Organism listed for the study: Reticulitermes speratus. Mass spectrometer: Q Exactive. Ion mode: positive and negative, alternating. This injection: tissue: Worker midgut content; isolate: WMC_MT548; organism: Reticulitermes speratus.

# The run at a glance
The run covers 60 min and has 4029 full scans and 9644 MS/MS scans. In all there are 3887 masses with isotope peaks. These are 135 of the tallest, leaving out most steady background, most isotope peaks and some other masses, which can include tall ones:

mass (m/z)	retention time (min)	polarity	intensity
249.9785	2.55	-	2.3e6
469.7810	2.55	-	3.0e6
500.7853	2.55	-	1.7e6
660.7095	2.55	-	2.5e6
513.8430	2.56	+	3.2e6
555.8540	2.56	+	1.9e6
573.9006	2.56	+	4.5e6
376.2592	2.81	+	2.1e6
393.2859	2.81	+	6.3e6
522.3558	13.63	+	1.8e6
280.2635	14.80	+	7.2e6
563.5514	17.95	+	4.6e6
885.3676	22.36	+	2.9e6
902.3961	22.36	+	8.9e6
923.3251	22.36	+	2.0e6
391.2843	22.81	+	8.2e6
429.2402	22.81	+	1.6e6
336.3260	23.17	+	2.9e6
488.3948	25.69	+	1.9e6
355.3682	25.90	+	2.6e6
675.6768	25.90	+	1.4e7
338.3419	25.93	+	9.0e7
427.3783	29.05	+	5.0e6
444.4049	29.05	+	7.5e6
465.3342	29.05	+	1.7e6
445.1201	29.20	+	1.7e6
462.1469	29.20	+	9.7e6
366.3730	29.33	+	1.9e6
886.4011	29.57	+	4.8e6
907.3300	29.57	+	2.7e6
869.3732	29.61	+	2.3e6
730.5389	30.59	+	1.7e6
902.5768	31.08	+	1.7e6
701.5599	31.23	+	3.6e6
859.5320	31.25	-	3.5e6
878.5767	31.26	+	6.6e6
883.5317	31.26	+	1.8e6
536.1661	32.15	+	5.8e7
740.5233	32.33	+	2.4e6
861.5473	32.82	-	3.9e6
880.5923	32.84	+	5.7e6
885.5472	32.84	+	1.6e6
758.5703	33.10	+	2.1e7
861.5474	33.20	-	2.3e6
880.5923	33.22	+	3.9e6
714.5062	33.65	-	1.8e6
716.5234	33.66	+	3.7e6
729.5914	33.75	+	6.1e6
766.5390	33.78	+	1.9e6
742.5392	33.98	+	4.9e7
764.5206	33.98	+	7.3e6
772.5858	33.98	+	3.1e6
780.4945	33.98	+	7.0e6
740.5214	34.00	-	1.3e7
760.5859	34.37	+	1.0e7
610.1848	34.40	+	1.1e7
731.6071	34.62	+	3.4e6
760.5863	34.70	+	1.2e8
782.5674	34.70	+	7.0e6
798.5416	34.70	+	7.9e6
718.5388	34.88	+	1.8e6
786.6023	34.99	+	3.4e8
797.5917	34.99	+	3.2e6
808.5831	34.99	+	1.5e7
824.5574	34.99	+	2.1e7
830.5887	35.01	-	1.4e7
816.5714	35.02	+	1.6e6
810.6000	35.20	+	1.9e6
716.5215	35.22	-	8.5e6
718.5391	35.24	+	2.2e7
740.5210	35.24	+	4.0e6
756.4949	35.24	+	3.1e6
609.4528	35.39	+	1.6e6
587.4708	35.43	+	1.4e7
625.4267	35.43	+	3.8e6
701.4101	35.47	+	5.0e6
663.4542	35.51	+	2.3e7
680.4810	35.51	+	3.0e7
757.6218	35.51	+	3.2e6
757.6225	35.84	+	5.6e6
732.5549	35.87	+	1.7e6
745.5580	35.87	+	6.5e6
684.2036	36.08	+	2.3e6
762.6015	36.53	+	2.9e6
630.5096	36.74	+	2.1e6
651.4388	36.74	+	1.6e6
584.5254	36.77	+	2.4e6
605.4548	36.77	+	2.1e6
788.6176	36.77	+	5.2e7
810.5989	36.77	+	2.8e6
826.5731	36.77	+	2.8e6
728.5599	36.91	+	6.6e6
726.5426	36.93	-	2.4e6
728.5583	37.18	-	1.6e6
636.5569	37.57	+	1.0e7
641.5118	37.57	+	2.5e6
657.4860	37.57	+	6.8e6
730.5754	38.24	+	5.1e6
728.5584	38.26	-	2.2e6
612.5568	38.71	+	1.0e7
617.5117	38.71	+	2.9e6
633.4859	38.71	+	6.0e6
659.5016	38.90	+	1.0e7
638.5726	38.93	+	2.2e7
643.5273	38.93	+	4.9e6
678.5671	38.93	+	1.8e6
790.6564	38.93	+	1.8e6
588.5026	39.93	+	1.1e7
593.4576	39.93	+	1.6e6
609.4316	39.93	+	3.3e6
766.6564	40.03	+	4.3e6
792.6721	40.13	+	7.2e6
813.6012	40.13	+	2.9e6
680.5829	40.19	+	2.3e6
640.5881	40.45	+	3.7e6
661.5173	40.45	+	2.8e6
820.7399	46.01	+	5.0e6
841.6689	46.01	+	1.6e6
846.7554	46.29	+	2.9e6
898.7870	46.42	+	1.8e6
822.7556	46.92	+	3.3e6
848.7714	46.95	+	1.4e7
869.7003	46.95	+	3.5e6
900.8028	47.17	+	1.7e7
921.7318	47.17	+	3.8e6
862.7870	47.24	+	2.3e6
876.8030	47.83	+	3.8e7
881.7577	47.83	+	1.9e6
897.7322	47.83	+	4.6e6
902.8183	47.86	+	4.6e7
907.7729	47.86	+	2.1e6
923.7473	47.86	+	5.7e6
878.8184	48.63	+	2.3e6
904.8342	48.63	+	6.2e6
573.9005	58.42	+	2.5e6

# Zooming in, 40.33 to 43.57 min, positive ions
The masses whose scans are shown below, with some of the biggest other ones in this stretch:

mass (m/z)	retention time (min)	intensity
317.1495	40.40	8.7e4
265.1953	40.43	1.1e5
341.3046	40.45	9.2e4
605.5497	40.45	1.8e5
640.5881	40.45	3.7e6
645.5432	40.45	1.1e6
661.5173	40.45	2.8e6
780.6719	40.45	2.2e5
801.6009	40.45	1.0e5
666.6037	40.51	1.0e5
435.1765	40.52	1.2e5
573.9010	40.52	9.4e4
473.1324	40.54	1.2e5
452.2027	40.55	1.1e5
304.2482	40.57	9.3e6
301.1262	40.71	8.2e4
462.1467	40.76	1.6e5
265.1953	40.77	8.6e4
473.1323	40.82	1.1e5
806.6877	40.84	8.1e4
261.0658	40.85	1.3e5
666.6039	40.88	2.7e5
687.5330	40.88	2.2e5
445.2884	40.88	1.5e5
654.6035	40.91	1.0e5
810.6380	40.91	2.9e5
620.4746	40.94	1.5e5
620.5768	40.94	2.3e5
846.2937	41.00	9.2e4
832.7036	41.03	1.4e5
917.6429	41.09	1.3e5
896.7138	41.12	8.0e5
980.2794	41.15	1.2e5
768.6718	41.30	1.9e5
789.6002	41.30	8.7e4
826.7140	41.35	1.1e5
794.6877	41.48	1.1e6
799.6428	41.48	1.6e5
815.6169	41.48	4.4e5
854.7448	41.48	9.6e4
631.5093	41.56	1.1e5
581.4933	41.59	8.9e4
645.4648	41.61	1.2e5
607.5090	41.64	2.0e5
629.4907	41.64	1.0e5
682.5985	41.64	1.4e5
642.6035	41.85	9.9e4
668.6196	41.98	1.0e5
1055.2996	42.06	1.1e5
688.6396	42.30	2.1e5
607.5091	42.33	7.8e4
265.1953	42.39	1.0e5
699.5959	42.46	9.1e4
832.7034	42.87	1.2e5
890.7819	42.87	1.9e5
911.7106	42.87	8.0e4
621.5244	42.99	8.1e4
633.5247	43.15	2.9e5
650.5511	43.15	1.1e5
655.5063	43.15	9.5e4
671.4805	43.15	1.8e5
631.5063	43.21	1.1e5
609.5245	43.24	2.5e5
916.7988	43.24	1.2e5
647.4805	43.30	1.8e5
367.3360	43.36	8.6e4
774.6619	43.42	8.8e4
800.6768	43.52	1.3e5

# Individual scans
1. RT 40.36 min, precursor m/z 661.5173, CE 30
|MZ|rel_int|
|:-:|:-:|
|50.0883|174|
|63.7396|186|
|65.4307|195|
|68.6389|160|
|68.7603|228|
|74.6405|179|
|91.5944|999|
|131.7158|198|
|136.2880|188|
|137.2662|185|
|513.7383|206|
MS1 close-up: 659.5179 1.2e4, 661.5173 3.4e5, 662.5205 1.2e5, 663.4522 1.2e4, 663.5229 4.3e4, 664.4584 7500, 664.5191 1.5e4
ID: The ion is C39H74KO5+. This ion alone may not settle the call. Much of the strong signal is not assigned to this ion.

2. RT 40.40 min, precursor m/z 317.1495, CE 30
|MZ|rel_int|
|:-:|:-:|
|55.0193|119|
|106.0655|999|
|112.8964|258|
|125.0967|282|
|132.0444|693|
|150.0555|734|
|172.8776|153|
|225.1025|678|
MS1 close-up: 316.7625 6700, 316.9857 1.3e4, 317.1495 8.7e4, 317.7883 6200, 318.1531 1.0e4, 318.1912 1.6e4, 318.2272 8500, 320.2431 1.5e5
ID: C17H21N2O4+; most likely C17H20N2O4 as [M+H]+. No structure assigned.
Peak assignments: 106.0655 C7H8N+; 125.0967 C8H13O+ (C9H8N2O3 lost); 132.0444 C8H6NO+ (C9H15NO3 lost); 150.0555 C8H8NO2+ (C9H13NO2 lost); 225.1025 C14H13N2O+ (C3H8O3 lost)
Chance of each structure for C17H20N2O4 [M+H]+: Nc1ccc(Cc2ccc(NC(=O)OCC(O)CO)cc2)cc1 (in silico), p=18%; none of these, p=82%

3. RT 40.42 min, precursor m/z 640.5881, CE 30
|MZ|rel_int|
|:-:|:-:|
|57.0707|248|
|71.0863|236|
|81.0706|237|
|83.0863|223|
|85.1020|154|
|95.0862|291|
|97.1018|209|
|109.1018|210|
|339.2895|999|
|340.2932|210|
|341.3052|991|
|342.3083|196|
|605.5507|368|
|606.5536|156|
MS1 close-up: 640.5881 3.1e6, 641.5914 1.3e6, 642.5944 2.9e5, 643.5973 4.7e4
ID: Comes out with scan 1, and together they fit one molecule, C39H74O5, as [M+K]+ there and [M+NH4]+ here. Fragments are those of a diacylglycerol. Mass fits DG 18:0_18:1, C39H74O5, as [M+NH4]+.
Peak assignments: 57.0707 C4H9+; 71.0863 C5H11+; 81.0706 C6H9+; 83.0863 C6H11+; 85.1020 C6H13+; 95.0862 C7H11+; 97.1018 C7H13+; 109.1018 C8H13+; 339.2895 C21H39O3+; 341.3052 C21H41O3+; 605.5507 C39H73O4+ (H2O + NH3 lost)

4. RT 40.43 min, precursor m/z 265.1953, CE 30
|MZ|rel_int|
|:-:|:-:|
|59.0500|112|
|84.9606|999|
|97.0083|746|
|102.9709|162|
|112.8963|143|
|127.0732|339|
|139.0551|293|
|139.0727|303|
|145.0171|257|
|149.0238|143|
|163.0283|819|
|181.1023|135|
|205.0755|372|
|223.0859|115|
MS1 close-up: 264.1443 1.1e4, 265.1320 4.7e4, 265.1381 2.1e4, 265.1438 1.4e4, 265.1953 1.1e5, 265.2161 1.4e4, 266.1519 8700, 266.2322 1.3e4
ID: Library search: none. No formula scored well. The spectrum may be mixed.

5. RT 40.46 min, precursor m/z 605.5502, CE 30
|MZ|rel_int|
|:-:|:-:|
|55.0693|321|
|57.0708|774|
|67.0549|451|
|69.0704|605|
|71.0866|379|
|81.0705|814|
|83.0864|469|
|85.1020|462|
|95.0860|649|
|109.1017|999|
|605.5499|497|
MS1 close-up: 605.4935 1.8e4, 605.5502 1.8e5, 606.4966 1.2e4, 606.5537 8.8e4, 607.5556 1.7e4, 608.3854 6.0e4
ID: Appears at about the same time as scan 3, and the two masses fit one molecule, C39H74O5, as [M+NH4]+ there and [M+H-H2O]+ here. So this ion is probably C39H73O4+.
Peak assignments: 57.0708 C4H9+; 67.0549 C5H7+; 69.0704 C5H9+; 71.0866 C5H11+; 81.0705 C6H9+; 83.0864 C6H11+; 85.1020 C6H13+; 95.0860 C7H11+; 109.1017 C8H13+; 605.5499 C39H73O4+ precursor

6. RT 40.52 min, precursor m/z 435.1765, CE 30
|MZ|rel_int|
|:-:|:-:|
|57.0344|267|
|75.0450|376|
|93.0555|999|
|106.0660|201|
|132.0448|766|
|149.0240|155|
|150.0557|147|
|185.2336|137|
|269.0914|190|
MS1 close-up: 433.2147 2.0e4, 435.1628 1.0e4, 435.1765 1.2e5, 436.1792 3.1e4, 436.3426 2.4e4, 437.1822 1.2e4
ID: Tentative composition C21H27N2O8+.
Peak assignments: 57.0344 C3H5O+; 75.0450 C3H7O2+; 93.0555 C3H9O3+; 106.0660 C7H8N+; 132.0448 C8H6NO+; 149.0240 C8H5O3+; 150.0557 C8H8NO2+
Chance of each structure for C21H26N2O8 [M+H]+: O=C(Nc1ccc(Cc2ccc(NC(=O)OCC(O)CO)cc2)cc1)OCC(O)CO (in silico), p=18%; none of these, p=82%

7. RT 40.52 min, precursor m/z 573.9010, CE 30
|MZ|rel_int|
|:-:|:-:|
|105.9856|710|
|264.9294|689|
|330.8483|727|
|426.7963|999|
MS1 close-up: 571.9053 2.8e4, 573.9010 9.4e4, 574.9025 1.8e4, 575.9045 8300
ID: Reads as inorganic or metal-containing ion.

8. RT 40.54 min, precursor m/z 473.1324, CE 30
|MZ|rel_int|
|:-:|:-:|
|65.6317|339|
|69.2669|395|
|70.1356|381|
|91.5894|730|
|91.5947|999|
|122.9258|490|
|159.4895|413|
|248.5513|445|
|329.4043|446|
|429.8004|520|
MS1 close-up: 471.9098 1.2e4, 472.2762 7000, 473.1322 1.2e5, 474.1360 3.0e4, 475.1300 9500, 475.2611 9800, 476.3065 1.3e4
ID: The ion is C21H26KN2O8+. This ion alone may not settle the call. Much of the strong signal is not assigned to this ion.

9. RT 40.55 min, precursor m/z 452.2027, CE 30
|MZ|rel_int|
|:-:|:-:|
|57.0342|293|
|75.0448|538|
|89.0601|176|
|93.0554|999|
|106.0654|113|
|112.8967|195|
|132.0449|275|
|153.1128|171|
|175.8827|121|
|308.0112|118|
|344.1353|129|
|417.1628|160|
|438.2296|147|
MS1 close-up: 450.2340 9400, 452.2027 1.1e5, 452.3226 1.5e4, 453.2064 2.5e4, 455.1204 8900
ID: C21H30N3O8+; most likely C21H26N2O8 as [M+NH4]+. No structure assigned. Class: Benzene and substituted derivatives. A better scan would help confirm this.
Peak assignments: 57.0342 C3H5O+; 75.0448 C3H7O2+; 89.0601 C4H9O2+; 93.0554 C3H9O3+; 106.0654 C7H8N+; 132.0449 C8H6NO+; 344.1353 C15H22NO8+ (C6H8N2 lost)
Chance of each structure for C21H26N2O8 [M+NH4]+: O=C(Nc1ccc(Cc2ccc(NC(=O)OCC(O)CO)cc2)cc1)OCC(O)CO (in silico), p=17%; O=C(Nc1ccc(Cc2ccc(NC(=O)OC(CO)CO)cc2)cc1)OC(CO)CO, p=5%; none of these, p=78%

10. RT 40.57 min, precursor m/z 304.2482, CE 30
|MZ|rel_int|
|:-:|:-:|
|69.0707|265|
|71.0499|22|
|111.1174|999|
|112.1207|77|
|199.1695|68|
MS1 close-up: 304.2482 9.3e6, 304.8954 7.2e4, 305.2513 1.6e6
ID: Likely 2,2,4-Trimethyl-1,3-pentadienol diisobutyrate, CC(C)C(=O)OCC(C)(C)C(OC(=O)C(C)C)C(C)C (C16H30O4, [M+NH4]+). Class: Carboxylic acids and derivatives.
Peak assignments: 69.0707 C5H9+; 111.1174 C8H15+ (C8H19NO4 lost); 199.1695 C12H23O2+ (C4H11NO2 lost)
Chance of each structure for C16H30O4 [M+NH4]+: 2,2,4-Trimethyl-1,3-pentadienol diisobutyrate, CC(C)C(=O)OCC(C)(C)C(OC(=O)C(C)C)C(C)C, p=87%; (3-butanoyloxy-2,2,4-trimethylpentyl) butanoate, CCCC(=O)OCC(C)(C)C(OC(=O)CCC)C(C)C, p=4%; none of these, p=9%

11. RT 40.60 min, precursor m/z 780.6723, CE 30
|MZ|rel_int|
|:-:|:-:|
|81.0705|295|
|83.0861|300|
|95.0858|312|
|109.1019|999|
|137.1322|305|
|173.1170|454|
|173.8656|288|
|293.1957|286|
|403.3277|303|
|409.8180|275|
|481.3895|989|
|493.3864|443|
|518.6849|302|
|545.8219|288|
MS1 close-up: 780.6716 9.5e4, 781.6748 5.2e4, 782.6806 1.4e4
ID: Tentative composition C47H90NO7+.
Peak assignments: 81.0705 C6H9+; 83.0861 C6H11+; 95.0858 C7H11+; 109.1019 C8H13+; 137.1322 C10H17+; 173.1170 C9H17O3+; 293.1957 C14H29O6+; 481.3895 C29H53O5+

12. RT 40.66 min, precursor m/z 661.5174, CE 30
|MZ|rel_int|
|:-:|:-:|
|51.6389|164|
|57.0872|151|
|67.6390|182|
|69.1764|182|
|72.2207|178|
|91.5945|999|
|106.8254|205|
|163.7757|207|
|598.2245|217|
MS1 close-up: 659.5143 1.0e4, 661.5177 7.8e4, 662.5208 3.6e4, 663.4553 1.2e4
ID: This mass peaks at the same time as that of scan 3, and together they fit one molecule, C39H74O5, as [M+NH4]+ there and [M+K]+ here. The ion is then C39H74KO5+.

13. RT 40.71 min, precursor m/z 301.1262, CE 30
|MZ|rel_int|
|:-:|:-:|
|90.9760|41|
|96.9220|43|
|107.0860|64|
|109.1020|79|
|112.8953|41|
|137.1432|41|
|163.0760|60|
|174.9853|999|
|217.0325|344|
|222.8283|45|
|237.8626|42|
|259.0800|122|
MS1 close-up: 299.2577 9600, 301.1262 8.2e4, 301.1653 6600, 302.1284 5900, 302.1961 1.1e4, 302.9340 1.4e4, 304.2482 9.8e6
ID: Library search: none. Ranked ion formulas (unconfirmed): C18H21O2S+ 0.23; C12H22NaO7+ 0.20. Neutral losses: C3H6 to 259.0800.

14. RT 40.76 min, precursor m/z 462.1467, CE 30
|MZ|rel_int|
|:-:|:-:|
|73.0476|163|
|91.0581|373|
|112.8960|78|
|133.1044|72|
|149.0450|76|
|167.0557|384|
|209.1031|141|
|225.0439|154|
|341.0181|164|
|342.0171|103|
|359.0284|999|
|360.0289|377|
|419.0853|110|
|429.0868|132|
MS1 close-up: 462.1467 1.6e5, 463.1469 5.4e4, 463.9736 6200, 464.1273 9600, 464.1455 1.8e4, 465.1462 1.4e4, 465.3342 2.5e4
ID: Reads as siloxane background ion.

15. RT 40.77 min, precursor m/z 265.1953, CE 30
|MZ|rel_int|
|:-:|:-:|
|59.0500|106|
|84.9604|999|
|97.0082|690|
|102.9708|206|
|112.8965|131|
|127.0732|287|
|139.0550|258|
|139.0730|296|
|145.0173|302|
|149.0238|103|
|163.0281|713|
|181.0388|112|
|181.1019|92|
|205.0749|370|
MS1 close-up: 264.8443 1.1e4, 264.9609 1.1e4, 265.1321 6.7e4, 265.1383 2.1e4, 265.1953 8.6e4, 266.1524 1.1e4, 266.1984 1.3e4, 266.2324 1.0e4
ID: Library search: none. No formula scored well. The spectrum may be mixed.

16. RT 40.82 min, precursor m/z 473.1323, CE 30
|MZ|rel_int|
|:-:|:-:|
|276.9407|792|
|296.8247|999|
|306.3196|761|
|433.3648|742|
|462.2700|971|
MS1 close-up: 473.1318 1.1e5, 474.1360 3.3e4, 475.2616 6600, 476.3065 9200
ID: The ion is C21H26KN2O8+. This ion alone may not settle the call. Much of the strong signal is not assigned to this ion.

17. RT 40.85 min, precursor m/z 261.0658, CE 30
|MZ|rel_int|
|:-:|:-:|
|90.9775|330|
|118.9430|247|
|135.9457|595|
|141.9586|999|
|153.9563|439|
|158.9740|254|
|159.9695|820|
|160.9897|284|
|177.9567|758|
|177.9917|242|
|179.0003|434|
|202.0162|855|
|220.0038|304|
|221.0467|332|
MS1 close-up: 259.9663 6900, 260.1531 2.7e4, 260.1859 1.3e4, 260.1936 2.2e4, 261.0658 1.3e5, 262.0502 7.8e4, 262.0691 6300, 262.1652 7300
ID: Probably not a sample metabolite as such: iron adduct ion, FeC9H19NO4+.

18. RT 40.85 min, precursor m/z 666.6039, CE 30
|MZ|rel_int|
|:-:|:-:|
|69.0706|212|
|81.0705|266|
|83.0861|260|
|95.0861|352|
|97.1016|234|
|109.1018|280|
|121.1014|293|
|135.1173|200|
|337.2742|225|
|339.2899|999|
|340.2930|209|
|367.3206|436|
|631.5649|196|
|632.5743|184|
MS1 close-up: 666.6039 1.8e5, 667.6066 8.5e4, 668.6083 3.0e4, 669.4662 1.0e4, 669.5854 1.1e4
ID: Level 3: DG 18:1_20:1 | C41H76O5 | [M+NH4]+. Double-bond positions are not determined.
Peak assignments: 69.0706 C5H9+; 81.0705 C6H9+; 83.0861 C6H11+; 95.0861 C7H11+; 97.1016 C7H13+; 109.1018 C8H13+; 121.1014 C9H13+; 135.1173 C10H15+; 337.2742 C21H37O3+; 339.2899 C21H39O3+; 367.3206 C23H43O3+; 632.5743 C41H76O4+•

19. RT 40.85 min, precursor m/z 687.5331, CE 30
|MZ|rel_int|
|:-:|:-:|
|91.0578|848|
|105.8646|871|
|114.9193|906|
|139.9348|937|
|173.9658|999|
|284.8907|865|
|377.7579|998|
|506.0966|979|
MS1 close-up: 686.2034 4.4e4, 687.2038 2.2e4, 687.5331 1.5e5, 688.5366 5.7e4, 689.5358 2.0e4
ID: Appears at about the same time as scan 18, and the two masses fit one molecule, C41H76O5, as [M+NH4]+ there and [M+K]+ here. So this ion is probably C41H76KO5+.

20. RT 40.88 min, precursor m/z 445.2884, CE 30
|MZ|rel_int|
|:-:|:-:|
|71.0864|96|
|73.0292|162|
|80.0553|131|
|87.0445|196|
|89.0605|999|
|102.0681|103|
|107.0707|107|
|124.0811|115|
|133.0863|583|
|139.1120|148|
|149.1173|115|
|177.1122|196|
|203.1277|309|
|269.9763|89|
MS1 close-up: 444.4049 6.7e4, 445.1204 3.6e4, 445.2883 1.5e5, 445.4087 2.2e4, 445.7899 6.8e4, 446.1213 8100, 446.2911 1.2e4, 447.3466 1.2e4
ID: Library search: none. No formula scored well.

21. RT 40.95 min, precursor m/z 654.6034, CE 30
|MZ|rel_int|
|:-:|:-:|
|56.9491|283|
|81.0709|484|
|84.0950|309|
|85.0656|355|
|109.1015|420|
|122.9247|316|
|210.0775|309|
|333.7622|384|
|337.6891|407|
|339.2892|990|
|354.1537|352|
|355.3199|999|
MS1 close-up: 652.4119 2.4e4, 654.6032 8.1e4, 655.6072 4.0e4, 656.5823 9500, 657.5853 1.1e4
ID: Tentative composition C40H80NO5+.

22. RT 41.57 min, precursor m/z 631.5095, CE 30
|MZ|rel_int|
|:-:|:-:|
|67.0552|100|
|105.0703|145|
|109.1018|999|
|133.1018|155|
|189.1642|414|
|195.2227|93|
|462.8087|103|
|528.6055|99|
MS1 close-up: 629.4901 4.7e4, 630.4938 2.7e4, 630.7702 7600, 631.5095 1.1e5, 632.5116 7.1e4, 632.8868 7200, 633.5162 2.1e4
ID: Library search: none. Ranked ion formulas (unconfirmed): C43H67O3+ 0.39.

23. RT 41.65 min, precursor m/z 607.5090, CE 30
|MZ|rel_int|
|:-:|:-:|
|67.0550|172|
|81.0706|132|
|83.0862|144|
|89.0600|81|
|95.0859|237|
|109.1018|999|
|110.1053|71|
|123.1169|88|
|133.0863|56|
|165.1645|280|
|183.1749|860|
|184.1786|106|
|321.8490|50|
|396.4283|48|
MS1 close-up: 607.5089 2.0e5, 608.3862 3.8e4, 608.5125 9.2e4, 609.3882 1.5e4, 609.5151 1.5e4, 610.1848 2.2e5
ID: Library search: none. Ranked ion formulas (unconfirmed): C41H67O3+ 0.89. Top candidate: [M+H]+ of C41H66O3. Under C41H67O3+: assigned ions: 183.1749 C12H23O+, 165.1645 C12H21+, 123.1169 C9H15+, 109.1018 C8H13+, 95.0859 C7H11+, 83.0862 C6H11+, 81.0706 C6H9+, 67.0550 C5H7+.

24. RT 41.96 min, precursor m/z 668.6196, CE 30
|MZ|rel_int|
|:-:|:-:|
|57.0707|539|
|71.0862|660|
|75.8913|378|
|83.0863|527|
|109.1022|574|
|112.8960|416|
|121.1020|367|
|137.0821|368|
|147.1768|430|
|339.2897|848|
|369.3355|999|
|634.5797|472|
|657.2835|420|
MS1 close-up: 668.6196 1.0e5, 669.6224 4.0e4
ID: Tentative composition C41H82NO5+. Class: Glycerolipids.
Peak assignments: 57.0707 C4H9+; 71.0862 C5H11+; 83.0863 C6H11+; 109.1022 C8H13+; 121.1020 C9H13+; 137.0821 C5H13O4+; 339.2897 C21H39O3+; 634.5797 C40H76NO4+

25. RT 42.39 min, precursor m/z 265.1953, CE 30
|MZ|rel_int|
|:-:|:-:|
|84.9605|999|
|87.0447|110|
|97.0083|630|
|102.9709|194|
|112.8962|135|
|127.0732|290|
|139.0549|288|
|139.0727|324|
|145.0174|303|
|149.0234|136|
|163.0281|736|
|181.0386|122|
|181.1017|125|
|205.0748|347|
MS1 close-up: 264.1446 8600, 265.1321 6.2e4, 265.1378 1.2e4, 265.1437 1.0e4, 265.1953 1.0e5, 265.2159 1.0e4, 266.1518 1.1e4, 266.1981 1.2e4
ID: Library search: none. No formula scored well. The spectrum may be mixed.

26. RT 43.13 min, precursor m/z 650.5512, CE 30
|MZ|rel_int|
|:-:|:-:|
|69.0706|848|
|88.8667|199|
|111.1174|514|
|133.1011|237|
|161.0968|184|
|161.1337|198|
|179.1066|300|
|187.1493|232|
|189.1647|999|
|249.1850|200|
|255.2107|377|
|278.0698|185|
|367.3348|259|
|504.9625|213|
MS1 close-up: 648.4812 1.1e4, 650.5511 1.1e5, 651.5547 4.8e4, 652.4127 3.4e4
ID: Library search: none. No formula scored well.

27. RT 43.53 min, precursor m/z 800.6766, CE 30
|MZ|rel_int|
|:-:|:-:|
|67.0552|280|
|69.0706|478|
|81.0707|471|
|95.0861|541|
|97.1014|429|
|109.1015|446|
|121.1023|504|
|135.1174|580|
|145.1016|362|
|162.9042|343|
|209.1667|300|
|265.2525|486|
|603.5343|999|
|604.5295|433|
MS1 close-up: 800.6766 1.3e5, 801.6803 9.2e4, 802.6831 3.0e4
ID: The ion is C50H90NO6+. Class: Glycerolipids.
Peak assignments: 67.0552 C5H7+; 69.0706 C5H9+; 81.0707 C6H9+; 95.0861 C7H11+; 97.1014 C7H13+; 109.1015 C8H13+; 121.1023 C9H13+; 135.1174 C10H15+; 145.1016 C11H13+; 265.2525 C18H33O+

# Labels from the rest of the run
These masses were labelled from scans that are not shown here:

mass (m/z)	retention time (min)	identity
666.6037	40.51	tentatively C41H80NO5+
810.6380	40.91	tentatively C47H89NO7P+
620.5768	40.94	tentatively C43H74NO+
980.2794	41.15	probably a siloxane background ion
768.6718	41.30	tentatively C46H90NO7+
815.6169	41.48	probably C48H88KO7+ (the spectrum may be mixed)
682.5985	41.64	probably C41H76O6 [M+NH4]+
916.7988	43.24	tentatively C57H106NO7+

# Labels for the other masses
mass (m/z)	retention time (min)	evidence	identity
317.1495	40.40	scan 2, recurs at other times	probably C17H20N2O4 [M+H]+ (perhaps background, or a peak's tail)
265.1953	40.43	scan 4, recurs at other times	unknown (perhaps background, or a peak's tail)
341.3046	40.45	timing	probably an in-source fragment of the molecule that gives 640.5881 (DG 18:0_18:1)
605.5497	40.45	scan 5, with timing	probably [M+H-H2O]+ of the molecule that gives 640.5881 (DG 18:0_18:1)
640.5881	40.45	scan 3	DG 18:0_18:1, C39H74O5 [M+NH4]+
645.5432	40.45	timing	probably [M+Na]+ of the molecule that gives 640.5881 (DG 18:0_18:1)
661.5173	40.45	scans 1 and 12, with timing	probably [M+K]+ of the molecule that gives 640.5881 (DG 18:0_18:1)
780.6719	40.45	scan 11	tentatively C47H90NO7+
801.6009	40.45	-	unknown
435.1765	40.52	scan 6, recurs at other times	tentatively C21H27N2O8+ (perhaps background, or a peak's tail)
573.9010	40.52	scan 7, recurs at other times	probably an inorganic or metal-containing ion (perhaps background, or a peak's tail)
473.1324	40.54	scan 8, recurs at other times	probably C21H26KN2O8+ (the spectrum may be mixed) (perhaps background, or a peak's tail)
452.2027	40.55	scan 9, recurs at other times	probably C21H26N2O8 [M+NH4]+ (perhaps background, or a peak's tail)
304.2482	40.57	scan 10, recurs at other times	likely 2,2,4-Trimethyl-1,3-pentadienol diisobutyrate, C16H30O4 [M+NH4]+, usually a lab contaminant (perhaps background, or a peak's tail)
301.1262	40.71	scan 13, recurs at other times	unknown (perhaps background, or a peak's tail)
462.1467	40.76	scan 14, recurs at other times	probably a siloxane background ion (perhaps background, or a peak's tail)
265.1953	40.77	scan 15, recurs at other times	unknown (perhaps background, or a peak's tail)
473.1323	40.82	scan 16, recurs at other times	probably C21H26KN2O8+ (the spectrum may be mixed) (perhaps background, or a peak's tail)
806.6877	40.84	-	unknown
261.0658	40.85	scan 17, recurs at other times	probably an iron adduct ion (perhaps background, or a peak's tail)
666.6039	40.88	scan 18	DG 18:1_20:1, C41H76O5 [M+NH4]+
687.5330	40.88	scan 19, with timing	probably [M+K]+ of the molecule that gives 666.6039 (DG 18:1_20:1)
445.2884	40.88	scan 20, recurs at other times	unknown (perhaps background, or a peak's tail)
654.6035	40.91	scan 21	tentatively C40H80NO5+
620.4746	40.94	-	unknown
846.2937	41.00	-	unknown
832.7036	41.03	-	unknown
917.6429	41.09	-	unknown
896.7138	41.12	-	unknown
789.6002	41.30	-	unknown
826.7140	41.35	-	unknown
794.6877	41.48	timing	probably [M+NH4]+ of the molecule that gives 815.6169 (C48H88O7)
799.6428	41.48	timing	probably [M+Na]+ of the molecule that gives 815.6169 (C48H88O7)
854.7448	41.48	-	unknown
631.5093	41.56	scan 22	unknown
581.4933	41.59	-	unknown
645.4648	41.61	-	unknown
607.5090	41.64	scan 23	unknown
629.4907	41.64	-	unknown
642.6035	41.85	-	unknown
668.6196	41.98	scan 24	tentatively C41H82NO5+
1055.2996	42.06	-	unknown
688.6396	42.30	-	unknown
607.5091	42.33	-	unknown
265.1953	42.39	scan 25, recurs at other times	unknown (perhaps background, or a peak's tail)
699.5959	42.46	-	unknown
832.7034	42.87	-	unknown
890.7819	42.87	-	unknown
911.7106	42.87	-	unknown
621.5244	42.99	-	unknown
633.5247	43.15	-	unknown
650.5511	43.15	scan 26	unknown
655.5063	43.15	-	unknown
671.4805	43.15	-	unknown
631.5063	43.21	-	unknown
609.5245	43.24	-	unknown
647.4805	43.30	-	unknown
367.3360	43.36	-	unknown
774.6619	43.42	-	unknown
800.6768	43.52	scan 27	C50H90NO6+

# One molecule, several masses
- At 40.45 min, 5 masses probably come from one molecule, DG 18:0_18:1 (C39H74O5): 640.5881 [M+NH4]+, 645.5432 [M+Na]+, 661.5173 [M+K]+, 605.5497 [M+H-H2O]+ and 341.3046 fragment.
- At 40.88 min, 2 masses probably come from one molecule, DG 18:1_20:1 (C41H76O5): 666.6039 [M+NH4]+ and 687.5330 [M+K]+.
- At 41.48 min, 3 masses probably come from one molecule, C48H88O7: 815.6169 [M+K]+, 799.6428 [M+Na]+ and 794.6877 [M+NH4]+.